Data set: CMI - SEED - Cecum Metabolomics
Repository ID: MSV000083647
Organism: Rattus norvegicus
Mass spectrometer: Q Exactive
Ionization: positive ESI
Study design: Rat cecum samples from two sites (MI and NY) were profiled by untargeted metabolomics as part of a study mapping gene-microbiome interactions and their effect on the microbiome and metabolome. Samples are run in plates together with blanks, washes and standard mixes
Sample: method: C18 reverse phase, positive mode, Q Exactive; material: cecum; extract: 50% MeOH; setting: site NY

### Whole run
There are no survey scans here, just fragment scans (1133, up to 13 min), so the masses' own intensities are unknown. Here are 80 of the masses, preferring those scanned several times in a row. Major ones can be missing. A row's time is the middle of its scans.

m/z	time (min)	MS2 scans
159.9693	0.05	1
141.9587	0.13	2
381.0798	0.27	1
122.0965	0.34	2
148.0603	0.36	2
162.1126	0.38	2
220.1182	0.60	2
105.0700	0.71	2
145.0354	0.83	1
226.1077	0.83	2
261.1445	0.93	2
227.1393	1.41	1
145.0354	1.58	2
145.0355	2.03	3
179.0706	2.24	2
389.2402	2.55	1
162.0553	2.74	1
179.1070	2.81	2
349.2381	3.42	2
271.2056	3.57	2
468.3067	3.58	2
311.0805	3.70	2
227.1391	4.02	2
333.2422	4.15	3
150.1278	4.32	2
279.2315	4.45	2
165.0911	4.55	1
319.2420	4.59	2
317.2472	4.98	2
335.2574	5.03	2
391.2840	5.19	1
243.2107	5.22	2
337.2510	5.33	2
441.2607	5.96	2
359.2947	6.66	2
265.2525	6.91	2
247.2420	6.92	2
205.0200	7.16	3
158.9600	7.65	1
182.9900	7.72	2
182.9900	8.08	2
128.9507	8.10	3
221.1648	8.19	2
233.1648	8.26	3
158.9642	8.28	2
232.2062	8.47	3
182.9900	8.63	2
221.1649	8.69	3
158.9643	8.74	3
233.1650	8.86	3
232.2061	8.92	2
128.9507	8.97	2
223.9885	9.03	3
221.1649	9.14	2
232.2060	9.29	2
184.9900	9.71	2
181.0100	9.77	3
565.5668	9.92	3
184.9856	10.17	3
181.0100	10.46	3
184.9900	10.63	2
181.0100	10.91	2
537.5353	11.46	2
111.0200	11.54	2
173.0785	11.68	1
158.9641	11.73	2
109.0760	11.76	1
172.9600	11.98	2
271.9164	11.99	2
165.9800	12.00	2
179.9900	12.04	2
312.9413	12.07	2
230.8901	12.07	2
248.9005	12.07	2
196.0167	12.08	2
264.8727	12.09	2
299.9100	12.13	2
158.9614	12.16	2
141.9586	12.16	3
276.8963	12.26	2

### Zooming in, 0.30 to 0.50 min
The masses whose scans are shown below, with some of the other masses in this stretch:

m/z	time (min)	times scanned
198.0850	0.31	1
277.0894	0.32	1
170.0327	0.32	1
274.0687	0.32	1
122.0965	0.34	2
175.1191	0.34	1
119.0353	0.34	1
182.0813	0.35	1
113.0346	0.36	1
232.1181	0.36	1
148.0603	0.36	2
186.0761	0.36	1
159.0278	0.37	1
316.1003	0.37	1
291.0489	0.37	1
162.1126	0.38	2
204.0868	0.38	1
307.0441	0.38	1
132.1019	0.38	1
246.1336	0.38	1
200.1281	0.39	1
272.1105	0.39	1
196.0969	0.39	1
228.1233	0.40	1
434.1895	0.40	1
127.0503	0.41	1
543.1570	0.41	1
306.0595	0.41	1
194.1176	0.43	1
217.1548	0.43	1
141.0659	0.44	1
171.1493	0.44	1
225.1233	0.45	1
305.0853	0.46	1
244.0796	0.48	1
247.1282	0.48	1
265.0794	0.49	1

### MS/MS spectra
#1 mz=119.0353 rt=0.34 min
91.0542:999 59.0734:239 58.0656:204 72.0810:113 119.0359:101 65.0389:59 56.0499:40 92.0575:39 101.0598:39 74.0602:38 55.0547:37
Composition C5H3N4+; not identified further. This ion alone may not settle the call.

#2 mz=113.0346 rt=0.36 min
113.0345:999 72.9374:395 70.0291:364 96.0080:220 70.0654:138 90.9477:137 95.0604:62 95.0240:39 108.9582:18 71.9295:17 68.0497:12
[M+H]+ of C4H4N2O2, probably Uracil, O=c1cc[nH]c(=O)[nH]1.

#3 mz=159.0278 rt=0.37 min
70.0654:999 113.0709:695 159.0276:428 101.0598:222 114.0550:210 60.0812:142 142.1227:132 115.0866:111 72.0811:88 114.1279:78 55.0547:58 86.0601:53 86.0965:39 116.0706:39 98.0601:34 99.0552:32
Composition C5H4N4NaO+; not identified further. May be an in-source fragment. Some main peaks are unassigned, so the spectrum may be mixed.

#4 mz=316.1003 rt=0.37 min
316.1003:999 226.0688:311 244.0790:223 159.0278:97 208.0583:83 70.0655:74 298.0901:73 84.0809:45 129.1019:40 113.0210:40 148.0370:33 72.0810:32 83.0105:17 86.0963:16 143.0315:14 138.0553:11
[M+Na]+ of C11H19NO8; best candidate, uncertain: N-Acetylmuramic Acid, CC(=O)NC1C(O)OC(CO)C(O)C1OC(C)C(=O)O. (p = 0.67). Class: Organooxygen compounds.
Assigned peaks:
  316.1003 = C11H19NNaO8+ precursor
  298.0901 = C11H17NNaO7+ loss of H2O
  244.0790 = C8H15NNaO6+ loss of C3H4O2
  226.0688 = C8H13NNaO5+ loss of C3H6O3
  208.0583 = C8H11NNaO4+
  148.0370 = C6H7NNaO2+
  143.0315 = C4H8NaO4+
  113.0210 = C3H6NaO3+
  86.0963 = C5H12N+
  84.0809 = C5H10N+
  83.0105 = C2H4NaO2+
  72.0810 = C4H10N+
  70.0655 = C4H8N+
Structure candidates for C11H19NO8 [M+Na]+, most likely first:
  75% N-Acetylmuramic Acid, CC(=O)NC1C(O)OC(CO)C(O)C1OC(C)C(=O)O
  25% something else

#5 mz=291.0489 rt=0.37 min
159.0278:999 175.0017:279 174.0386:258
[M+K]+ of C10H12N4O4; best candidate, uncertain: Deoxyinosine, O=c1[nH]cnc2c1ncn2C1CC(O)C(CO)O1. (p = 0.61).
Assigned peaks:
  174.0386 = C4H6N4O4+•
Structure candidates for C10H12N4O4 [M+K]+, most likely first:
  61% Deoxyinosine, O=c1[nH]cnc2c1ncn2C1CC(O)C(CO)O1
  39% something else

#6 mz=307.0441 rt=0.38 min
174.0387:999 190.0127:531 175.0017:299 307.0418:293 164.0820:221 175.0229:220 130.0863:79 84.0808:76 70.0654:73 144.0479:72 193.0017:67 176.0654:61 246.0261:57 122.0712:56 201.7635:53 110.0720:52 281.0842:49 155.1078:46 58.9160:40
[M+K]+ of C10H12N4O5; best candidate, uncertain: Inosine, O=c1nc[nH]c2c1ncn2C1OC(CO)C(O)C1O. (p = 0.64).
Assigned peaks:
  307.0418 = C10H12KN4O5+ precursor
  193.0017 = C6H6KN2O3+
  175.0017 = C5H4KN4O+
  174.0387 = C4H6N4O4+•
  164.0820 = C8H10N3O+
  122.0712 = C6H8N3+
  110.0720 = C5H8N3+
  84.0808 = C5H10N+
  70.0654 = C4H8N+

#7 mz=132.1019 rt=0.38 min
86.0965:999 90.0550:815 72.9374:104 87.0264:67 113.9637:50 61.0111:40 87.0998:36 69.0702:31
[M+H]+ of C6H13NO2; a weak lead is Leucine, CC(C)CC(N)C(=O)O or something close to it. (p = 0.54). Class: Carboxylic acids and derivatives.
Assigned peaks:
  90.0550 = C3H8NO2+ loss of C3H6
  86.0965 = C5H12N+ loss of CH2O2

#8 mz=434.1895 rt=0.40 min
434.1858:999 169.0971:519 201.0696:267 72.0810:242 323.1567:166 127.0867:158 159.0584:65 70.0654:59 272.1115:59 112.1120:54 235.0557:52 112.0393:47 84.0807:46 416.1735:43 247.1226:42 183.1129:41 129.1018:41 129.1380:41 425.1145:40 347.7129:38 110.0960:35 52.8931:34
By mass alone: 169.0971 C8H13N2O2+, 129.1018 C6H13N2O+, 127.0867 C6H11N2O+, 112.1120 C7H14N+, 112.0393 C5H6NO2+, 110.0960 C7H12N+, 84.0807 C5H10N+, 72.0810 C4H10N+, 70.0654 C4H8N+. Tentative formulas, best first: C25H28N3O2S+ 0.42.

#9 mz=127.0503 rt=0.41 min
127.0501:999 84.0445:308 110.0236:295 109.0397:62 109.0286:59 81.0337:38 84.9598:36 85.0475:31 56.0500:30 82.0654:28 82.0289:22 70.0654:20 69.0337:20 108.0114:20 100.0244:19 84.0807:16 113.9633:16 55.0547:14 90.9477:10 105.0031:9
[M+H]+ of C5H6N2O2, probably Thymine, Cc1cnc(O)nc1O. (p = 0.87). Class: Diazines.
Assigned peaks:
  127.0501 = C5H7N2O2+ precursor
  110.0236 = C5H4NO2+ loss of NH3
  109.0397 = C5H5N2O+ loss of H2O
  84.0445 = C4H6NO+ loss of HNCO
  82.0289 = C4H4NO+ loss of CH3NO
  69.0337 = C4H5O+ loss of CH2N2O
  56.0500 = C3H6N+ loss of C2HNO2
  55.0547 = C4H7+ loss of CN2O2
Structure candidates for C5H6N2O2 [M+H]+, most likely first:
  87% Thymine, Cc1cnc(O)nc1O
  13% something else

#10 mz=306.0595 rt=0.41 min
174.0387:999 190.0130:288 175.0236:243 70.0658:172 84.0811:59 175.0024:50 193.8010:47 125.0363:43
Best ion formula, uncertain: C10H13KN5O4+. This ion alone may not settle the call. (p = 0.55).
Assigned peaks:
  125.0363 = C5H10KO+
  84.0811 = C5H10N+
  70.0658 = C4H8N+

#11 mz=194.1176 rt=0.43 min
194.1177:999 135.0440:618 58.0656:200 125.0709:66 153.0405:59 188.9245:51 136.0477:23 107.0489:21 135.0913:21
C11H16NO2+; most likely C11H15NO2 as [M+H]+. No structure assigned. This scan alone may not settle the call. (p = 0.85).
Assigned peaks:
  194.1177 = C11H16NO2+ precursor
  135.0440 = C8H7O2+ loss of C3H9N
  58.0656 = C3H8N+

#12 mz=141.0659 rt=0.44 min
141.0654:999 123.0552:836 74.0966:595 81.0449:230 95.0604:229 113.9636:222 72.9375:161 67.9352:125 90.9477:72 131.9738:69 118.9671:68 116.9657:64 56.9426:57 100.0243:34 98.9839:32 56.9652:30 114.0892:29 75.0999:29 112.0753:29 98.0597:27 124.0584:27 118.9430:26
C6H9N2O2+; most likely C6H8N2O2 as [M+H]+. No structure assigned. (p = 0.77).
Assigned peaks:
  141.0654 = C6H9N2O2+ precursor
  123.0552 = C6H7N2O+ loss of H2O
  95.0604 = C5H7N2+ loss of CH2O2
  81.0449 = C4H5N2+ loss of C2H4O2
Structure candidates for C6H8N2O2 [M+H]+, most likely first:
  34% imidazole propionate, O=C(O)CCc1c[nH]cn1
  66% something else

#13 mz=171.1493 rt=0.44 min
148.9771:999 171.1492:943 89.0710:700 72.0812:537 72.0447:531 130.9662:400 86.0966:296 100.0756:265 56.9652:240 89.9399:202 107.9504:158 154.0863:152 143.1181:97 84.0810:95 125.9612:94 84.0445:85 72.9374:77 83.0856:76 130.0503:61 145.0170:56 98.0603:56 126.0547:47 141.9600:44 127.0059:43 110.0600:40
Best ion formula, uncertain: C9H19N2O+. (p = 0.86).
Assigned peaks:
  171.1492 = C9H19N2O+ precursor
  143.1181 = C7H15N2O+ loss of C2H4
  100.0756 = C5H10NO+ loss of C4H9N
  98.0603 = C5H8NO+ loss of C4H11N
  89.0710 = C3H9N2O+ loss of C6H10
  86.0966 = C5H12N+ loss of C4H7NO
  84.0810 = C5H10N+ loss of C4H9NO
  84.0445 = C4H6NO+ loss of C5H13N
  83.0856 = C6H11+ loss of C3H8N2O
  72.0812 = C4H10N+ loss of C5H9NO
  72.0447 = C3H6NO+ loss of C6H13N

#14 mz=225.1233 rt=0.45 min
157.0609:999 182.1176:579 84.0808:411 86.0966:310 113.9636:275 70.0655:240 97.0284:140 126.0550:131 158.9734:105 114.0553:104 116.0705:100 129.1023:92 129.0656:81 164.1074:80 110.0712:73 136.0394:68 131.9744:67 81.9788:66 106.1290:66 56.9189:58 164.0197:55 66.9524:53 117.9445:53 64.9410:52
C11H17N2O3+; most likely C11H16N2O3 as [M+H]+. No structure assigned. (p = 0.78).
Assigned peaks:
  182.1176 = C10H16NO2+ loss of HNCO
  164.1074 = C10H14NO+ loss of CH3NO2
  157.0609 = C6H9N2O3+ loss of C5H8
  136.0394 = C7H6NO2+ loss of C4H11NO
  129.1023 = C6H13N2O+ loss of C5H4O2
  129.0656 = C5H9N2O2+ loss of C6H8O
  126.0550 = C6H8NO2+ loss of C5H9NO
  116.0705 = C5H10NO2+
  114.0553 = C5H8NO2+
  97.0284 = C5H5O2+
  86.0966 = C5H12N+
  84.0808 = C5H10N+
  70.0655 = C4H8N+
Structure candidates for C11H16N2O3 [M+H]+, most likely first:
  23% 5-ethyl-5-(3-methylbut-2-enyl)-1,3-diazinane-2,4,6-trione, CCC1(CC=C(C)C)C(=O)NC(=O)NC1=O
  4% 5-ethyl-5-[(E)-pent-2-enyl]-1,3-diazinane-2,4,6-trione, CCC=CCC1(CC)C(=O)NC(=O)NC1=O
  4% CC(C)=CCC1(C)C(=O)NC(=O)N(C)C1=O
  69% something else

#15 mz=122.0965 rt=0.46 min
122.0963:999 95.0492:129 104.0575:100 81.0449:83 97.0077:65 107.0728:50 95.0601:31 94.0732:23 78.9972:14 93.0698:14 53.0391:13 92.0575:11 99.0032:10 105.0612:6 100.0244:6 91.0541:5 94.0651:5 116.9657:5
Composition C8H12N+; not identified further.

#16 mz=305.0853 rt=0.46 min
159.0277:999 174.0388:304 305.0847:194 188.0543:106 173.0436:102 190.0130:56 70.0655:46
Mass differences fit C5H8O4 to 173.0436, C6H10O4 to 159.0277.

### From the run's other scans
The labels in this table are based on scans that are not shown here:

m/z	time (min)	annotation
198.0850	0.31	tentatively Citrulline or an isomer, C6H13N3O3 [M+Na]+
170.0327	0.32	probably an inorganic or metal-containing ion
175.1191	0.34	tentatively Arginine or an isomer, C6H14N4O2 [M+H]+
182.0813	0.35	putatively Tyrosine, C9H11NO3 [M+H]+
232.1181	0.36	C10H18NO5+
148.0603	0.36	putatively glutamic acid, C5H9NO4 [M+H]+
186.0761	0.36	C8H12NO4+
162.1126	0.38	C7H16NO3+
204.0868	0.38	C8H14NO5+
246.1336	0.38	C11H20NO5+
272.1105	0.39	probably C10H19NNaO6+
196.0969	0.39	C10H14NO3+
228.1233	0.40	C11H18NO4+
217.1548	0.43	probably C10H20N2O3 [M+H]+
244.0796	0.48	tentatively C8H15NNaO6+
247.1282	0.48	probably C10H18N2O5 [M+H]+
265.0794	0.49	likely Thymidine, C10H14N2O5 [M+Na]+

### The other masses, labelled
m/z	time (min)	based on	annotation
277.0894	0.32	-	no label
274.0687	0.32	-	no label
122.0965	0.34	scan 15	probably C8H12N+
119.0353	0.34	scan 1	probably C5H3N4+
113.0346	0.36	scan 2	likely Uracil, C4H4N2O2 [M+H]+
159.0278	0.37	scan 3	probably C5H4N4NaO+ (the spectrum may be mixed)
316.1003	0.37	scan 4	tentatively N-Acetylmuramic Acid, C11H19NO8 [M+Na]+
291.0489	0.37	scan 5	tentatively Deoxyinosine, C10H12N4O4 [M+K]+
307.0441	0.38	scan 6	tentatively Inosine, C10H12N4O5 [M+K]+
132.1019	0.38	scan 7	tentatively Leucine or an isomer, C6H13NO2 [M+H]+
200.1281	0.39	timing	probably [M+H-NH3]+ of the molecule that gives 217.1548 (C10H20N2O3)
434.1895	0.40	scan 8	no label
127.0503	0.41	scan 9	likely Thymine, C5H6N2O2 [M+H]+
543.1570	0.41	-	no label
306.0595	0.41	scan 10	tentatively C10H13KN5O4+
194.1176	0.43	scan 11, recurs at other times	probably C11H15NO2 [M+H]+ (perhaps background, or a peak's tail)
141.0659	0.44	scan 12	probably C6H8N2O2 [M+H]+
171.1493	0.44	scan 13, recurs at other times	tentatively C9H19N2O+ (perhaps background, or a peak's tail)
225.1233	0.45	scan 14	probably C11H16N2O3 [M+H]+
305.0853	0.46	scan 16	no label

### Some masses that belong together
- At 0.43 min, 2 masses probably come from one molecule, C10H20N2O3: 217.1548 [M+H]+ and 200.1281 [M+H-NH3]+.